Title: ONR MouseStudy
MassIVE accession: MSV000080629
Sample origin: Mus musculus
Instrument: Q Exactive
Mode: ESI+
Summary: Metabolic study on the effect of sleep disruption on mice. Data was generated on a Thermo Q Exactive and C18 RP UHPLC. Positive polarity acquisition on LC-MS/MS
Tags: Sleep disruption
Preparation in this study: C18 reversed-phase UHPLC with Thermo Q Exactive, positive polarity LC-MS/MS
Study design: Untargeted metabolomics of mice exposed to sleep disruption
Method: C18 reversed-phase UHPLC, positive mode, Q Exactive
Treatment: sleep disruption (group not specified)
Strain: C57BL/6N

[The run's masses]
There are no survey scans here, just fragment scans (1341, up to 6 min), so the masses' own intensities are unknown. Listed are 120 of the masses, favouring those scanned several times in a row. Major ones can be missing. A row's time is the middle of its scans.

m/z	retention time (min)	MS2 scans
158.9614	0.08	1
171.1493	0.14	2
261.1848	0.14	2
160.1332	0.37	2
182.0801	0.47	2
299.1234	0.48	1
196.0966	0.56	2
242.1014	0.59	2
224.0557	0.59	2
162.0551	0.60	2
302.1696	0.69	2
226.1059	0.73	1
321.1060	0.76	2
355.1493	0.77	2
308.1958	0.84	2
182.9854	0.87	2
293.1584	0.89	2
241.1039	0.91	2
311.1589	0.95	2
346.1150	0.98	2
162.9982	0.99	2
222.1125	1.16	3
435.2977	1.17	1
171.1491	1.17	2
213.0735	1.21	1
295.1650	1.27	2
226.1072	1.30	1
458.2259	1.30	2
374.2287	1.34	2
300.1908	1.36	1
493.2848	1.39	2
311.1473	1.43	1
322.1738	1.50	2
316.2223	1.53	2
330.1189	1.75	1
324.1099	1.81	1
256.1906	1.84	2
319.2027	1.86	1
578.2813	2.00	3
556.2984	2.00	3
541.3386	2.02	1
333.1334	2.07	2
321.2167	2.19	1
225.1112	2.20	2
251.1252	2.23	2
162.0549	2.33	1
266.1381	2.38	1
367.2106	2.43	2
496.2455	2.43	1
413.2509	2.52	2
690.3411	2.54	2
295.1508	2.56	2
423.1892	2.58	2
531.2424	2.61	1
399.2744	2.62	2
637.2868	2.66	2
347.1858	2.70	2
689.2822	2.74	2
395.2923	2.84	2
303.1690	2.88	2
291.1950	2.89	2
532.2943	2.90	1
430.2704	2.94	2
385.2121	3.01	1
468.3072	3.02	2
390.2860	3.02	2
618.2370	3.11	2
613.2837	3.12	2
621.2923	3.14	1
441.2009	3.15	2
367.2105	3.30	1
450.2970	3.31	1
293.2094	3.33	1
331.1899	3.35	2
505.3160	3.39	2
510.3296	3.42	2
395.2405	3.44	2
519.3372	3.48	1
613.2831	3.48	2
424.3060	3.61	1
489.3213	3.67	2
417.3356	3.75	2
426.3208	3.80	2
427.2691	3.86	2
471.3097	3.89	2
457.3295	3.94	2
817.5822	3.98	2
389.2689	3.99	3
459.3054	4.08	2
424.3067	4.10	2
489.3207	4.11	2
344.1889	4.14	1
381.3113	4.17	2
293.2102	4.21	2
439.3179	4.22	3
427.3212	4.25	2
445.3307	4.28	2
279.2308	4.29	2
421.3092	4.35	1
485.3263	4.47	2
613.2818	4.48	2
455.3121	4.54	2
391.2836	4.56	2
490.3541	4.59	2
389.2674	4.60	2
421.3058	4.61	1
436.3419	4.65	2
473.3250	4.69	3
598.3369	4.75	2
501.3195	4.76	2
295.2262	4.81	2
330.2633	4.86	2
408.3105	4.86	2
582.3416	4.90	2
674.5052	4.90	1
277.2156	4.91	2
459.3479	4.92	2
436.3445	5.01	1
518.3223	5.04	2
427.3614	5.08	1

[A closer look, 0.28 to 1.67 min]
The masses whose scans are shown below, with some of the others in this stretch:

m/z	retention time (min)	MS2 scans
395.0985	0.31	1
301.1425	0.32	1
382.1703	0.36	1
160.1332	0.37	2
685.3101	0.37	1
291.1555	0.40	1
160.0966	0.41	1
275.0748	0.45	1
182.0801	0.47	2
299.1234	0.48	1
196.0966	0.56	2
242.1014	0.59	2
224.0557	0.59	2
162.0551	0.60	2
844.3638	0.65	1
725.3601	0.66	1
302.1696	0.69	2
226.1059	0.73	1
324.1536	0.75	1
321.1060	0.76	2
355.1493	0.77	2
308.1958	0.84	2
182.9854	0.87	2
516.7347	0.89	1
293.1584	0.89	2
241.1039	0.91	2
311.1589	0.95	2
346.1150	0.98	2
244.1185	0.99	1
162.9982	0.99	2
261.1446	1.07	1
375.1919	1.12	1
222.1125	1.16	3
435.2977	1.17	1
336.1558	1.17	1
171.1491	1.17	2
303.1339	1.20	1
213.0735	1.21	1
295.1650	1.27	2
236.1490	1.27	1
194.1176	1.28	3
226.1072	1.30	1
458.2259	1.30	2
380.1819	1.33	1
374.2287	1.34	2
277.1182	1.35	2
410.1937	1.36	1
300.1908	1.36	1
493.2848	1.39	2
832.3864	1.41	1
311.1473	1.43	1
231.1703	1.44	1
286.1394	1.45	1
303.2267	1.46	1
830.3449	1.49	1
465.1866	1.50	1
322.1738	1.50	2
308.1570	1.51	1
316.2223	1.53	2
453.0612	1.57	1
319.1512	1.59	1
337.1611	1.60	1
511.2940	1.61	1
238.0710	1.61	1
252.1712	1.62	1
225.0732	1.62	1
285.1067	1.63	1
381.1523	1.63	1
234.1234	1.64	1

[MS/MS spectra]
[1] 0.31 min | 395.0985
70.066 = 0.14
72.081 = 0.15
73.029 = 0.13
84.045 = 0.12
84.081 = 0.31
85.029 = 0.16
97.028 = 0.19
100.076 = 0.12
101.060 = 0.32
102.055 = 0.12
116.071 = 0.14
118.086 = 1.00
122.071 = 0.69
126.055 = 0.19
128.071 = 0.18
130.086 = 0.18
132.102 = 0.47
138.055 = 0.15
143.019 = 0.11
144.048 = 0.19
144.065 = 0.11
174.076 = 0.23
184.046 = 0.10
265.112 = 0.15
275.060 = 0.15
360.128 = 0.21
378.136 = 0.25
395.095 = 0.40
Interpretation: Fragments with one fitting formula: 144.065 C6H10NO3+, 118.086 C5H12NO2+, 116.071 C5H10NO2+, 102.055 C4H8NO2+, 85.029 C4H5O2+, 84.081 C5H10N+, 84.045 C4H6NO+, 73.029 C3H5O2+, 72.081 C4H10N+, 70.066 C4H8N+. Commonly read as 84.081 (lysine or pipecolate immonium), though other structures fit. Formula: undetermined. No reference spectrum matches.

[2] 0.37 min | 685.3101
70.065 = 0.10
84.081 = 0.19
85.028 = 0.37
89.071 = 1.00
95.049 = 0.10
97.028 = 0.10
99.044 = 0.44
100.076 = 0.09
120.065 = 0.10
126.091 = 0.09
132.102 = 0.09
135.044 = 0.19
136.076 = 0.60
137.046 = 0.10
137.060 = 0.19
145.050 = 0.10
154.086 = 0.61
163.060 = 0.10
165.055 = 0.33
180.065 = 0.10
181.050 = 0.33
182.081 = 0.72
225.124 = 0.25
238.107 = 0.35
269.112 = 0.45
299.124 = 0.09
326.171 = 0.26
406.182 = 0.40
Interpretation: Fragments with one fitting formula: 120.065 C4H10NO3+, 89.071 C3H9N2O+, 85.028 C4H5O2+, 84.081 C5H10N+, 70.065 C4H8N+. Commonly read as 84.081 (lysine or pipecolate immonium), though other structures fit. Formula: undetermined. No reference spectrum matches.

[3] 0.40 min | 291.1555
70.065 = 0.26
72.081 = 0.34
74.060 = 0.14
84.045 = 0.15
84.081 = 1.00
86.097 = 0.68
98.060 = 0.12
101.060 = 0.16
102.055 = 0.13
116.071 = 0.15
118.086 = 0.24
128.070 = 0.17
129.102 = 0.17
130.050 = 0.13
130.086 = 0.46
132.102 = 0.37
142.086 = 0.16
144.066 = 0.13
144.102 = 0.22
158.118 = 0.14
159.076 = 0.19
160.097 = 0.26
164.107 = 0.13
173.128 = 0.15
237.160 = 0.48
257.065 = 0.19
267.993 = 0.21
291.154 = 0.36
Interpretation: Likely formula C12H22N2O6 ([M+H]+, ion C12H23N2O6+). Likely class: Carboxylic acids and derivatives.
Annotated peaks: 291.154 = C12H23N2O6+ precursor | 173.128 = C8H17N2O2+ loss of C4H6O4 | 164.107 = C10H14NO+ | 160.097 = C7H14NO3+ loss of C5H9NO3 | 159.076 = C6H11N2O3+ loss of C6H12O3 | 158.118 = C8H16NO2+ loss of C4H7NO4 | 144.102 = C7H14NO2+ loss of C5H9NO4 | 144.066 = C6H10NO3+ loss of C6H13NO3 | 142.086 = C7H12NO2+ loss of C5H11NO4 | 132.102 = C6H14NO2+ loss of C6H9NO4 | 130.086 = C6H12NO2+ loss of C6H11NO4 | 130.050 = C5H8NO3+ loss of C7H15NO3 | 129.102 = C6H13N2O+ loss of C6H10O5 | 128.070 = C6H10NO2+ loss of C6H13NO4 | 118.086 = C5H12NO2+ loss of C7H11NO4 | 116.071 = C5H10NO2+ loss of C7H13NO4 | 102.055 = C4H8NO2+ loss of C8H15NO4 | 101.060 = C5H9O2+ loss of C7H14N2O4 | 98.060 = C5H8NO+ loss of C7H15NO5 | 86.097 = C5H12N+ | 84.081 = C5H10N+ | 84.045 = C4H6NO+ | 74.060 = C3H8NO+ | 72.081 = C4H10N+ | 70.065 = C4H8N+

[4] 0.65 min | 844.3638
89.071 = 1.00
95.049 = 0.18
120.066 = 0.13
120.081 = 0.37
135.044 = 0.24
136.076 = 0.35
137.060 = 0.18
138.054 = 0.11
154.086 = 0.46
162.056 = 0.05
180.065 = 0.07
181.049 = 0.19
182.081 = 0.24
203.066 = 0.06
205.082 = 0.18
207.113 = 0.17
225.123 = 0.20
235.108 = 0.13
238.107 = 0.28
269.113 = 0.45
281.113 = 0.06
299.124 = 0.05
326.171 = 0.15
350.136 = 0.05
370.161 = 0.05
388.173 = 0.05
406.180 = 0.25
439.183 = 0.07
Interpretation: Fragments with one fitting formula: 120.081 C8H10N+, 120.066 C4H10NO3+, 89.071 C3H9N2O+. Commonly read as 120.081 (phenylalanine immonium), though other structures fit. Formula: undetermined. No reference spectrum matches.

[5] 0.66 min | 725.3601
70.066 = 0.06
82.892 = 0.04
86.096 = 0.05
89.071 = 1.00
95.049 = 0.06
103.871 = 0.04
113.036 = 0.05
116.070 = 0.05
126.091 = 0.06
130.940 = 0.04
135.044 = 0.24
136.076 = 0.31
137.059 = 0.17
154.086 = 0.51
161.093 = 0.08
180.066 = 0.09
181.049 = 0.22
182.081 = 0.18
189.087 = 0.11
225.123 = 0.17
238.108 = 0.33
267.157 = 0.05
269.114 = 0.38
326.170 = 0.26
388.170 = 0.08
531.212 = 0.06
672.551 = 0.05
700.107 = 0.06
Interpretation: Fragments with one fitting formula: 89.071 C3H9N2O+, 70.066 C4H8N+. Formula: undetermined. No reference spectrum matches.

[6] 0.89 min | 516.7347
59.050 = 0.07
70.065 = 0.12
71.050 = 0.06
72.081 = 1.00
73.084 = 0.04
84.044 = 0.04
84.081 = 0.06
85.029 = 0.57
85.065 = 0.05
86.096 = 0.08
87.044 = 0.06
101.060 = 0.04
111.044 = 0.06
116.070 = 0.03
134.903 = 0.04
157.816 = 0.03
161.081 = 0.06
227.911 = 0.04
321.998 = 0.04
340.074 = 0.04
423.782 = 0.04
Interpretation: Fragments with one fitting formula: 87.044 C4H7O2+, 86.096 C5H12N+, 85.029 C4H5O2+, 84.081 C5H10N+, 72.081 C4H10N+, 70.065 C4H8N+, 59.050 C3H7O+. Formula: undetermined. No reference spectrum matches.

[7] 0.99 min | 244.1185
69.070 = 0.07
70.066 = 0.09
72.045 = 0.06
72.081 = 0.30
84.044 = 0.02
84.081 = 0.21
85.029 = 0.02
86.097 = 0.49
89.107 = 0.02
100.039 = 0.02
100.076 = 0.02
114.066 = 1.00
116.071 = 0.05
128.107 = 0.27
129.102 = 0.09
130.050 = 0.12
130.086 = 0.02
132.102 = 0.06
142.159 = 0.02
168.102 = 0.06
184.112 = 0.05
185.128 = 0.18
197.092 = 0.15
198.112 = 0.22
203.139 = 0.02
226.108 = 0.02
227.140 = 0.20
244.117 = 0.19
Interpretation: Tentative composition C11H18NO5+.
Annotated peaks: 244.117 = C11H18NO5+ precursor | 198.112 = C10H16NO3+ loss of CH2O2 | 168.102 = C9H14NO2+ loss of C2H4O3 | 132.102 = C6H14NO2+ loss of C5H4O3 | 130.050 = C5H8NO3+ loss of C6H10O2 | 128.107 = C7H14NO+ loss of C4H4O4 | 86.097 = C5H12N+ loss of C6H6O5 | 84.081 = C5H10N+ loss of C6H8O5 | 72.081 = C4H10N+ loss of C7H8O5 | 72.045 = C3H6NO+ loss of C8H12O4 | 70.066 = C4H8N+ loss of C7H10O5 | 69.070 = C5H9+ loss of C6H9NO5

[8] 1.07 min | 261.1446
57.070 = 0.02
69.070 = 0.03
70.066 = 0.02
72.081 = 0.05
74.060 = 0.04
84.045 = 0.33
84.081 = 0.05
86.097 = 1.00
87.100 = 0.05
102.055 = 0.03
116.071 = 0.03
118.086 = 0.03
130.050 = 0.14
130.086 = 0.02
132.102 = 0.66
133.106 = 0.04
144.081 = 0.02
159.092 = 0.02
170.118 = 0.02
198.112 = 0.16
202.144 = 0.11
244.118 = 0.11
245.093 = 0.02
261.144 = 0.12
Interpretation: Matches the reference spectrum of gamma-Glutamylleucine. Formula C11H20N2O5, ion [M+H]+, structure CC(C)CC(N=C(O)CCC(N)C(=O)O)C(=O)O. No standard was run, so an isomer is possible.
Annotated peaks: 261.144 = C11H21N2O5+ precursor | 244.118 = C11H18NO5+ loss of NH3 | 198.112 = C10H16NO3+ loss of CH5NO2 | 170.118 = C9H16NO2+ loss of C2H5NO3 | 132.102 = C6H14NO2+ loss of C5H7NO3 | 130.050 = C5H8NO3+ loss of C6H13NO2 | 102.055 = C4H8NO2+ loss of C7H13NO3 | 86.097 = C5H12N+ loss of C6H9NO5 | 84.045 = C4H6NO+ loss of C7H15NO4

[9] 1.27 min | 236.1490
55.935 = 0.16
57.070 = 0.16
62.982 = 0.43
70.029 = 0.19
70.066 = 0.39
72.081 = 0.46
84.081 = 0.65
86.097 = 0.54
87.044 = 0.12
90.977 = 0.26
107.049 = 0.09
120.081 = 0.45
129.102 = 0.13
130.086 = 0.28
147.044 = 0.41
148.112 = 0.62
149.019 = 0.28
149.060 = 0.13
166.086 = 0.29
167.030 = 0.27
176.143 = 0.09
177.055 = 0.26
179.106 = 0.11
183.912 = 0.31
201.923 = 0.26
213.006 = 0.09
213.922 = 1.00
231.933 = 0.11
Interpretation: Fragments with one fitting formula: 148.112 C10H14N+, 87.044 C4H7O2+, 86.097 C5H12N+, 84.081 C5H10N+, 72.081 C4H10N+, 70.066 C4H8N+, 57.070 C4H9+. Commonly read as 86.097 (leucine or isoleucine immonium), 84.081 (lysine or pipecolate immonium), 70.066 (proline immonium), though other structures fit. Formula: undetermined. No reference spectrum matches.

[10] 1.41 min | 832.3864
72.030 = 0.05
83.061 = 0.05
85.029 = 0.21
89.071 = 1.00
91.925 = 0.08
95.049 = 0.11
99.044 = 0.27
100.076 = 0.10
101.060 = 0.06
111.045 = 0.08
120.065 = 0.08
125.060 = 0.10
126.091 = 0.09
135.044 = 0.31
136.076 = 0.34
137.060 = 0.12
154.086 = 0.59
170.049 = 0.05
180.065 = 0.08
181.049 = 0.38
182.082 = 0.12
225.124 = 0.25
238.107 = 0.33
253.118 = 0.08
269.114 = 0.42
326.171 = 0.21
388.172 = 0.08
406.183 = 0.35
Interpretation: Fragments with one fitting formula: 120.065 C4H10NO3+, 111.045 C6H7O2+, 89.071 C3H9N2O+, 85.029 C4H5O2+. Formula: undetermined. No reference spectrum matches.

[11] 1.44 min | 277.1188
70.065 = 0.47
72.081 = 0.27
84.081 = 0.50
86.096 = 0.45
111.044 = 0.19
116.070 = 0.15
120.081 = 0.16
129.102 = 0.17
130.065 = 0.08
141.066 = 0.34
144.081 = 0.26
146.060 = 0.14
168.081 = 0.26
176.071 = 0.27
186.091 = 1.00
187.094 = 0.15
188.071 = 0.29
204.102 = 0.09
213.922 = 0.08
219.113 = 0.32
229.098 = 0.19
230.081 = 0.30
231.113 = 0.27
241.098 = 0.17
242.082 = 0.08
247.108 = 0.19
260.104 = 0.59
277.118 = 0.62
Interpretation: Likely formula C14H16N2O4 ([M+H]+, ion C14H17N2O4+).
Annotated peaks: 277.118 = C14H17N2O4+ precursor | 247.108 = C13H15N2O3+ loss of CH2O | 242.082 = C14H12NO3+ loss of H2O + NH3 | 241.098 = C14H13N2O2+ loss of 2 H2O | 231.113 = C13H15N2O2+ loss of CH2O2 | 230.081 = C13H12NO3+ loss of CH5NO | 229.098 = C13H13N2O2+ loss of CH4O2 | 219.113 = C12H15N2O2+ loss of C2H2O2 | 204.102 = C12H14NO2+ loss of C2H3NO2 | 188.071 = C11H10NO2+ loss of C3H7NO2 | 186.091 = C12H12NO+ loss of C2H5NO3 | 176.071 = C10H10NO2+ loss of C4H7NO2 | 168.081 = C12H10N+ loss of C2H7NO4 | 146.060 = C9H8NO+ loss of C5H9NO3 | 144.081 = C10H10N+ loss of C4H7NO4 | 141.066 = C6H9N2O2+ loss of C8H8O2 | 130.065 = C9H8N+ loss of C5H9NO4 | 129.102 = C6H13N2O+ loss of C8H4O3 | 120.081 = C8H10N+ loss of C6H7NO4 | 116.070 = C5H10NO2+ loss of C9H7NO2 | 111.044 = C6H7O2+ loss of C8H10N2O2 | 86.096 = C5H12N+ loss of C9H5NO4 | 84.081 = C5H10N+ loss of C9H7NO4 | 72.081 = C4H10N+ | 70.065 = C4H8N+

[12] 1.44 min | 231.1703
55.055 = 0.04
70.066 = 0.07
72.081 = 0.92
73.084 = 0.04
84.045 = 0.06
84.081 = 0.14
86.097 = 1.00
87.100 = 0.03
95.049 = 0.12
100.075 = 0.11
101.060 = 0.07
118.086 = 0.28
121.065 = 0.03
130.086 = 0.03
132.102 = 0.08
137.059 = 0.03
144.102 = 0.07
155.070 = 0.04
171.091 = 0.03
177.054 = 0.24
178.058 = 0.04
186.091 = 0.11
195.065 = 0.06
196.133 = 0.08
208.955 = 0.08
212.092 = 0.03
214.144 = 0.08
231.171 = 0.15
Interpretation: Tentatively ValylIsoleucine, CCC(C)C(NC(=O)C(N)C(C)C)C(=O)O or a related isomer (C11H22N2O3, [M+H]+).
Annotated peaks: 231.171 = C11H23N2O3+ precursor | 214.144 = C11H20NO3+ loss of NH3 | 196.133 = C11H18NO2+ loss of H2O + NH3 | 144.102 = C7H14NO2+ loss of C4H9NO | 132.102 = C6H14NO2+ loss of C5H9NO | 118.086 = C5H12NO2+ loss of C6H11NO | 101.060 = C5H9O2+ loss of C6H14N2O | 100.075 = C5H10NO+ loss of C6H13NO2 | 95.049 = C6H7O+ | 86.097 = C5H12N+ loss of C6H11NO3 | 84.081 = C5H10N+ loss of C6H13NO3 | 84.045 = C4H6NO+ loss of C7H17NO2 | 72.081 = C4H10N+ loss of C7H13NO3 | 70.066 = C4H8N+ loss of C7H15NO3

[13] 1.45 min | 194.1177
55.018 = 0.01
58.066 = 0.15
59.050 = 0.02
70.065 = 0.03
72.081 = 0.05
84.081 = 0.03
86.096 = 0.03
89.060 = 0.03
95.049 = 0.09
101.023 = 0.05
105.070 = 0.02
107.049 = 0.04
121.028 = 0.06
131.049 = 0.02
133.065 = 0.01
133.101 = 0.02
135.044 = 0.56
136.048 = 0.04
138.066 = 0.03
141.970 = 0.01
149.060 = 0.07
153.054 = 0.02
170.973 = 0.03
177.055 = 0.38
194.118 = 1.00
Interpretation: Tentative composition C11H16NO2+.
Annotated peaks: 194.118 = C11H16NO2+ precursor | 149.060 = C9H9O2+ loss of C2H7N | 135.044 = C8H7O2+ loss of C3H9N | 121.028 = C7H5O2+ loss of C4H11N | 107.049 = C7H7O+ loss of C4H9NO | 105.070 = C8H9+ loss of C3H7NO2 | 95.049 = C6H7O+ loss of C5H9NO | 86.096 = C5H12N+ loss of C6H4O2 | 84.081 = C5H10N+ loss of C6H6O2 | 72.081 = C4H10N+ loss of C7H6O2 | 70.065 = C4H8N+ loss of C7H8O2 | 59.050 = C3H7O+ loss of C8H9NO | 58.066 = C3H8N+ loss of C8H8O2
Chance of each structure for C11H16NO2 [M]+: (4-carboxyphenyl)methyl-trimethylazanium, C[N+](C)(C)Cc1ccc(C(=O)O)cc1, p=0.16 | other, p=0.84

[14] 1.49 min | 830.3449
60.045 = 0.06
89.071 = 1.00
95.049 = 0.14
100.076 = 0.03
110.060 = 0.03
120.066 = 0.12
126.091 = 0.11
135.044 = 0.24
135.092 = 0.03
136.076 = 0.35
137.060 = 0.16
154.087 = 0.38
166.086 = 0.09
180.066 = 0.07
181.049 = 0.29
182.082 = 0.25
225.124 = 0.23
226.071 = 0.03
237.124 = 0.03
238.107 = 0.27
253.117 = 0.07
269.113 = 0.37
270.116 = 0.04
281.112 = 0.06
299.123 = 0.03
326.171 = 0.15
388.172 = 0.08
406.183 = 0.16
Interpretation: Fragments with one fitting formula: 120.066 C4H10NO3+, 89.071 C3H9N2O+, 60.045 C2H6NO+. Formula: undetermined. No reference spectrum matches.

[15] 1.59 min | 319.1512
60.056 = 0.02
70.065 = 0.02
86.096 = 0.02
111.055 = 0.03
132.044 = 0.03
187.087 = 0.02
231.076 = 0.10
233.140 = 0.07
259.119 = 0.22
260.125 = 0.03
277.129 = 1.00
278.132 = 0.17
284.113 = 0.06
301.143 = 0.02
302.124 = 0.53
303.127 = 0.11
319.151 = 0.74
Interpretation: Tentative composition C14H19N6O3+.
Annotated peaks: 319.151 = C14H19N6O3+ precursor | 302.124 = C14H16N5O3+ loss of NH3 | 284.113 = C14H14N5O2+ loss of H2O + NH3 | 277.129 = C13H17N4O3+ loss of CH2N2 | 259.119 = C13H15N4O2+ loss of CH4N2O | 233.140 = C12H17N4O+ loss of C2H2N2O2 | 231.076 = C12H11N2O3+ loss of C2H8N4

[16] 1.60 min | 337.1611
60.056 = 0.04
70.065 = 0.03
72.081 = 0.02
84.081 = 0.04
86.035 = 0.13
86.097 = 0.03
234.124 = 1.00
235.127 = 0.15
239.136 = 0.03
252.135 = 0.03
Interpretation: Tentative composition C14H21N6O4+. This ion alone may not settle the call.
Annotated peaks: 234.124 = C12H16N3O2+ loss of C2H5N3O2

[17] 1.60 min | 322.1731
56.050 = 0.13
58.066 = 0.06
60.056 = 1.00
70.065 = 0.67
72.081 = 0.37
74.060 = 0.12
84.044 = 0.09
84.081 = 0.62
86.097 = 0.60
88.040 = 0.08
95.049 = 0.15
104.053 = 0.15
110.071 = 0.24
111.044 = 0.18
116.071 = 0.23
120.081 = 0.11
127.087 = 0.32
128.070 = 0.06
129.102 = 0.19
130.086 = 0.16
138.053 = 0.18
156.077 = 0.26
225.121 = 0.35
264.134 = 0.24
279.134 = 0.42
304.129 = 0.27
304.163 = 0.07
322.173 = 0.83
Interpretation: Tentative composition C14H25N3NaO4+.
Annotated peaks: 322.173 = C14H25N3NaO4+ precursor | 304.163 = C14H23N3NaO3+ loss of H2O | 225.121 = C9H18N2NaO3+ loss of C5H7NO | 156.077 = C6H10N3O2+ loss of C8H15NaO2 | 138.053 = C5H9NNaO2+ loss of C9H16N2O2 | 130.086 = C6H12NO2+ loss of C8H13N2NaO2 | 129.102 = C6H13N2O+ loss of C8H12NNaO3 | 128.070 = C6H10NO2+ loss of C8H15N2NaO2 | 127.087 = C6H11N2O+ loss of C8H14NNaO3 | 120.081 = C8H10N+ | 116.071 = C5H10NO2+ | 111.044 = C6H7O2+ | 110.071 = C5H8N3+ | 95.049 = C6H7O+ | 88.040 = C3H6NO2+ | 86.097 = C5H12N+ | 84.081 = C5H10N+ | 84.044 = C4H6NO+ | 74.060 = C3H8NO+ | 72.081 = C4H10N+ | 70.065 = C4H8N+ | 58.066 = C3H8N+ | 56.050 = C3H6N+

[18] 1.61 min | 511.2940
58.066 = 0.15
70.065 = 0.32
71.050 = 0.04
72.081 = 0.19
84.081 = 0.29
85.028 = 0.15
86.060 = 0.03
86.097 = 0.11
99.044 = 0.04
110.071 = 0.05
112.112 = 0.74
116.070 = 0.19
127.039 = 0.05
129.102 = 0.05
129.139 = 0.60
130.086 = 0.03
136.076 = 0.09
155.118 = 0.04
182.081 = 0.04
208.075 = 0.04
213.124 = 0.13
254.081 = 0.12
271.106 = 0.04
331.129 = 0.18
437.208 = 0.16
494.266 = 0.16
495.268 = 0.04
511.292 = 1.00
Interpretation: Tentative composition C28H39N4O5+. This ion alone may not settle the call.
Annotated peaks: 511.292 = C28H39N4O5+ precursor | 494.266 = C28H36N3O5+ loss of NH3 | 437.208 = C25H29N2O5+ loss of C3H10N2 | 331.129 = C17H19N2O5+ loss of C11H20N2 | 271.106 = C15H15N2O3+ | 254.081 = C15H12NO3+ | 213.124 = C10H17N2O3+ | 208.075 = C14H10NO+ | 182.081 = C9H12NO3+ | 155.118 = C8H15N2O+ | 136.076 = C8H10NO+ | 130.086 = C6H12NO2+ | 129.139 = C7H17N2+ | 129.102 = C6H13N2O+ | 127.039 = C6H7O3+ | 116.070 = C5H10NO2+ | 112.112 = C7H14N+ | 110.071 = C5H8N3+ | 99.044 = C5H7O2+ | 86.097 = C5H12N+ | 86.060 = C4H8NO+ | 85.028 = C4H5O2+ | 84.081 = C5H10N+ | 72.081 = C4H10N+ | 71.050 = C4H7O+ | 70.065 = C4H8N+ | 58.066 = C3H8N+

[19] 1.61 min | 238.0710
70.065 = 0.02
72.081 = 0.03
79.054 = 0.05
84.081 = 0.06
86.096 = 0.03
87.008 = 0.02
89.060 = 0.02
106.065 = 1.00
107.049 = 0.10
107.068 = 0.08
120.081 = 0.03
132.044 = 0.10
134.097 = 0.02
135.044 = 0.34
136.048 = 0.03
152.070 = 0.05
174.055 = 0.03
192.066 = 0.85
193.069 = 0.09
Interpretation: [M+H]+ of C11H11NO5, probably 3-[[carboxy(phenyl)methyl]amino]-3-oxopropanoic acid, O=C(O)CC(=O)NC(C(=O)O)c1ccccc1.
Annotated peaks: 192.066 = C10H10NO3+ loss of CH2O2 | 152.070 = C8H10NO2+ (piece *NC(C(=O)O)c1ccccc1) | 135.044 = C8H7O2+ (piece *C(C(=O)O)c1ccccc1) | 132.044 = C8H6NO+ loss of C3H6O4 | 107.049 = C7H7O+ loss of C4H5NO4 | 106.065 = C7H8N+ loss of C4H4O5 | 79.054 = C6H7+ (piece *c1ccccc1)
Chance of each structure for C11H11NO5 [M+H]+: 3-[[carboxy(phenyl)methyl]amino]-3-oxopropanoic acid, O=C(O)CC(=O)NC(C(=O)O)c1ccccc1, p=0.72 | other, p=0.28

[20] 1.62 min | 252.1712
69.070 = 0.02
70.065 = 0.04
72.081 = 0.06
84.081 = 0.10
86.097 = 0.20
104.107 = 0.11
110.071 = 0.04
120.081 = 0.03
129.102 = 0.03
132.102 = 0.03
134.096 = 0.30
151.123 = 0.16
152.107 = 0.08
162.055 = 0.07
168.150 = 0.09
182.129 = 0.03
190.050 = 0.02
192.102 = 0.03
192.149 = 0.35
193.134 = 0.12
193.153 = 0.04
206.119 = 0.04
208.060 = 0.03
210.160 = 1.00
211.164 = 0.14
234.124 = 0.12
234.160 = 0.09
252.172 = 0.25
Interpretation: Likely formula C13H21N3O2 ([M+H]+, ion C13H22N3O2+). This scan alone may not settle the call.
Annotated peaks: 252.172 = C13H22N3O2+ precursor | 234.160 = C13H20N3O+ loss of H2O | 210.160 = C11H20N3O+ loss of C2H2O | 193.134 = C11H17N2O+ loss of C2H5NO | 192.149 = C11H18N3+ loss of C2H4O2 | 168.150 = C9H18N3+ loss of C4H4O2 | 152.107 = C9H14NO+ loss of C4H8N2O | 151.123 = C9H15N2+ loss of C4H7NO2 | 134.096 = C9H12N+ loss of C4H10N2O2 | 104.107 = C5H14NO+ loss of C8H8N2O | 86.097 = C5H12N+ loss of C8H10N2O2 | 84.081 = C5H10N+ loss of C8H12N2O2 | 72.081 = C4H10N+ loss of C9H12N2O2 | 70.065 = C4H8N+ loss of C9H14N2O2

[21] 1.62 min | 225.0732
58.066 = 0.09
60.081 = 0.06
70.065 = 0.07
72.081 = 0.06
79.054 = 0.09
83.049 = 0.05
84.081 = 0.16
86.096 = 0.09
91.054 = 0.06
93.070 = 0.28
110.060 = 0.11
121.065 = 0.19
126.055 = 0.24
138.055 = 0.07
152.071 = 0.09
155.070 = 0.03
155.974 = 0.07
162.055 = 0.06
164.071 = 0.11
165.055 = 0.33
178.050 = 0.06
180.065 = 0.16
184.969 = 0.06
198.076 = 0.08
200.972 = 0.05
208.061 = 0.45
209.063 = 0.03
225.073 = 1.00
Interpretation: Fragments with one fitting formula: 93.070 C7H9+, 79.054 C6H7+, 72.081 C4H10N+, 70.065 C4H8N+, 60.081 C3H10N+, 58.066 C3H8N+. Commonly read as 70.065 (proline immonium), though other structures fit. Formula: undetermined. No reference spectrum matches.

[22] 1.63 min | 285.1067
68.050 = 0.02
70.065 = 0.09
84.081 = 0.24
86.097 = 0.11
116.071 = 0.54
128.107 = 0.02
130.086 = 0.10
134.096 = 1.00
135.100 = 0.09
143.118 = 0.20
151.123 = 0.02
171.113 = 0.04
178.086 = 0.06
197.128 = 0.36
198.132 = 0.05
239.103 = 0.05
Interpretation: Candidate ion formulas, none certain: C12H17N2O6+ 0.54. The first would be C12H16N2O6 as [M+H]+. If C12H17N2O6+: fragments: 239.103 C11H15N2O4+, 197.128 C10H17N2O2+, 178.086 C10H12NO2+, 134.096 C9H12N+, 130.086 C6H12NO2+, 116.071 C5H10NO2+, 86.097 C5H12N+, 84.081 C5H10N+, 70.065 C4H8N+. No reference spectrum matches.

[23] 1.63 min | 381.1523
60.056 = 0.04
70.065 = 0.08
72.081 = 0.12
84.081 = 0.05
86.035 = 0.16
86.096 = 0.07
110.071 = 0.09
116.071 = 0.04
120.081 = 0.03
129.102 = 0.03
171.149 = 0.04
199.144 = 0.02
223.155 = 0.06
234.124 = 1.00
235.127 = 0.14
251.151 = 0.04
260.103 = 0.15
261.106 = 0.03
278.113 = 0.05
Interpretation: Fragments with one fitting formula: 86.096 C5H12N+, 84.081 C5H10N+, 72.081 C4H10N+, 70.065 C4H8N+. Formula: undetermined. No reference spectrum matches.

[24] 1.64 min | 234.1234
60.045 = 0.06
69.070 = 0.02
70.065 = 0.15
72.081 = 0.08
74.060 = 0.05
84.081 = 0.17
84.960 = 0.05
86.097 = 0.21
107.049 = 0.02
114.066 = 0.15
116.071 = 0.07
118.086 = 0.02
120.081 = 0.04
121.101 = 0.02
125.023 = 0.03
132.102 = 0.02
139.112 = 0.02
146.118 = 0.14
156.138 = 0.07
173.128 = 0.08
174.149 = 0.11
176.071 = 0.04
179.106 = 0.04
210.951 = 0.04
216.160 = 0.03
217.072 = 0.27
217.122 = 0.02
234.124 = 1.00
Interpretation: Tentative composition C12H16N3O2+. This spectrum alone may not be enough to confirm it.
Annotated peaks: 234.124 = C12H16N3O2+ precursor | 179.106 = C11H15O2+ loss of CHN3 | 176.071 = C10H10NO2+ loss of C2H6N2 | 139.112 = C9H15O+ loss of C3HN3O | 120.081 = C8H10N+ loss of C4H6N2O2 | 118.086 = C5H12NO2+ loss of C7H4N2 | 116.071 = C5H10NO2+ loss of C7H6N2 | 114.066 = C4H8N3O+ loss of C8H8O | 107.049 = C7H7O+ loss of C5H9N3O | 86.097 = C5H12N+ loss of C7H4N2O2 | 84.081 = C5H10N+ loss of C7H6N2O2 | 74.060 = C3H8NO+ loss of C9H8N2O | 72.081 = C4H10N+ loss of C8H6N2O2 | 70.065 = C4H8N+ loss of C8H8N2O2 | 69.070 = C5H9+ loss of C7H7N3O2 | 60.045 = C2H6NO+ loss of C10H10N2O

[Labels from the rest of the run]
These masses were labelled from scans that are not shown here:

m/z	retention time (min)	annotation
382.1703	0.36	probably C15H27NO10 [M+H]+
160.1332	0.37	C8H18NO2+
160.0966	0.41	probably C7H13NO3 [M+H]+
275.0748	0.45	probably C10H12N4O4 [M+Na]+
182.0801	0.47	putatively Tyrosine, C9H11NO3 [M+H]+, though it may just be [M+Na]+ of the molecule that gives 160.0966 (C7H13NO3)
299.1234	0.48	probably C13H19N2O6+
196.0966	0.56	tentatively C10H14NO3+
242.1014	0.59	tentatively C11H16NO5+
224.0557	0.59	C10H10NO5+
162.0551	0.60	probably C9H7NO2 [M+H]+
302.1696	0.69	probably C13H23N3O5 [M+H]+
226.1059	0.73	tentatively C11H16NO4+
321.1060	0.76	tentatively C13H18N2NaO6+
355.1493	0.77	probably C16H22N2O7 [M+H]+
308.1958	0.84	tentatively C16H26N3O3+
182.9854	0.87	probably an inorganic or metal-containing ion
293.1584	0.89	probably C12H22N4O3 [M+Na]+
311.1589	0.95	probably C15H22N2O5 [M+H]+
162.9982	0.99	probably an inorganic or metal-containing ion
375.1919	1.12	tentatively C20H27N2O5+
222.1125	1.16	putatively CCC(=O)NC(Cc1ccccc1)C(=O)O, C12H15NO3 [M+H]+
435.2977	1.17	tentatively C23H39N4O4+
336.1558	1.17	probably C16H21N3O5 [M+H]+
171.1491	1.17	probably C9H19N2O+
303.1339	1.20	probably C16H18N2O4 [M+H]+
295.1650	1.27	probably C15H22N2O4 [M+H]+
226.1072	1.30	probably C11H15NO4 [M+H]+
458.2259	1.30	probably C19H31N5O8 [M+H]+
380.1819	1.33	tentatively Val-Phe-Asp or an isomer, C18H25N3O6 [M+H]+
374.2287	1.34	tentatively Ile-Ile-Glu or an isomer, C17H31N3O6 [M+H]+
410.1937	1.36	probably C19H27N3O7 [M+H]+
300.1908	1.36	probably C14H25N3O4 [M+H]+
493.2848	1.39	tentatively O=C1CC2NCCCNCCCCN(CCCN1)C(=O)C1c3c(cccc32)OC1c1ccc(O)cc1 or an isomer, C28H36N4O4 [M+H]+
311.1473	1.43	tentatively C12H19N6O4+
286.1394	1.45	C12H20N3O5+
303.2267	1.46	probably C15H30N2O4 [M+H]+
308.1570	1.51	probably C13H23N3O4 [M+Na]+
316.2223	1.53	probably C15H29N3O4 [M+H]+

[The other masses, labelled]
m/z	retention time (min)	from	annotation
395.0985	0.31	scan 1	not assigned
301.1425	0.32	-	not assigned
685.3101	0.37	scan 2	not assigned
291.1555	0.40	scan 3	probably C12H22N2O6 [M+H]+
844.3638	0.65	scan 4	not assigned
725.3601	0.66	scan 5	not assigned
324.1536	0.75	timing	probably [M+Na]+ of the molecule that gives 302.1696 (C13H23N3O5)
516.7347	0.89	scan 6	not assigned
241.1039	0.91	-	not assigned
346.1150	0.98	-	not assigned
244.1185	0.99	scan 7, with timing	probably [M+H-NH3]+ of the molecule that gives 261.1446 (putatively gamma-Glutamylleucine or an isomer)
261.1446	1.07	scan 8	putatively gamma-Glutamylleucine or an isomer, C11H20N2O5 [M+H]+
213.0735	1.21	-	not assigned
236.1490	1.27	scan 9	not assigned
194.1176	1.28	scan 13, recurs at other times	tentatively C11H16NO2+ (perhaps background, or a peak's tail)
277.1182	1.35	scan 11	probably C14H16N2O4 [M+H]+
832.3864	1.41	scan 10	not assigned
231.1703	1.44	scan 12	tentatively ValylIsoleucine or an isomer, C11H22N2O3 [M+H]+
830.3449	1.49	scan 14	not assigned
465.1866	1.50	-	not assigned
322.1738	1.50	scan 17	tentatively C14H25N3NaO4+
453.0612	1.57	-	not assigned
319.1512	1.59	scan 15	tentatively C14H19N6O3+
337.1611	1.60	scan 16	tentatively C14H21N6O4+
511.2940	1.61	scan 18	tentatively C28H39N4O5+
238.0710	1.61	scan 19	likely 3-[[carboxy(phenyl)methyl]amino]-3-oxopropanoic acid, C11H11NO5 [M+H]+
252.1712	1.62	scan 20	probably C13H21N3O2 [M+H]+
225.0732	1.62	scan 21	not assigned
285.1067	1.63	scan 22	not assigned
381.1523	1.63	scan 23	not assigned
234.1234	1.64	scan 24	tentatively C12H16N3O2+

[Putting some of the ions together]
- At 0.69 min, 2 masses probably come from one molecule, C13H23N3O5: 302.1696 [M+H]+ and 324.1536 [M+Na]+.
- At 1.07 min, 2 masses probably come from one molecule, putatively gamma-Glutamylleucine or an isomer (C11H20N2O5): 261.1446 [M+H]+ and 244.1185 [M+H-NH3]+.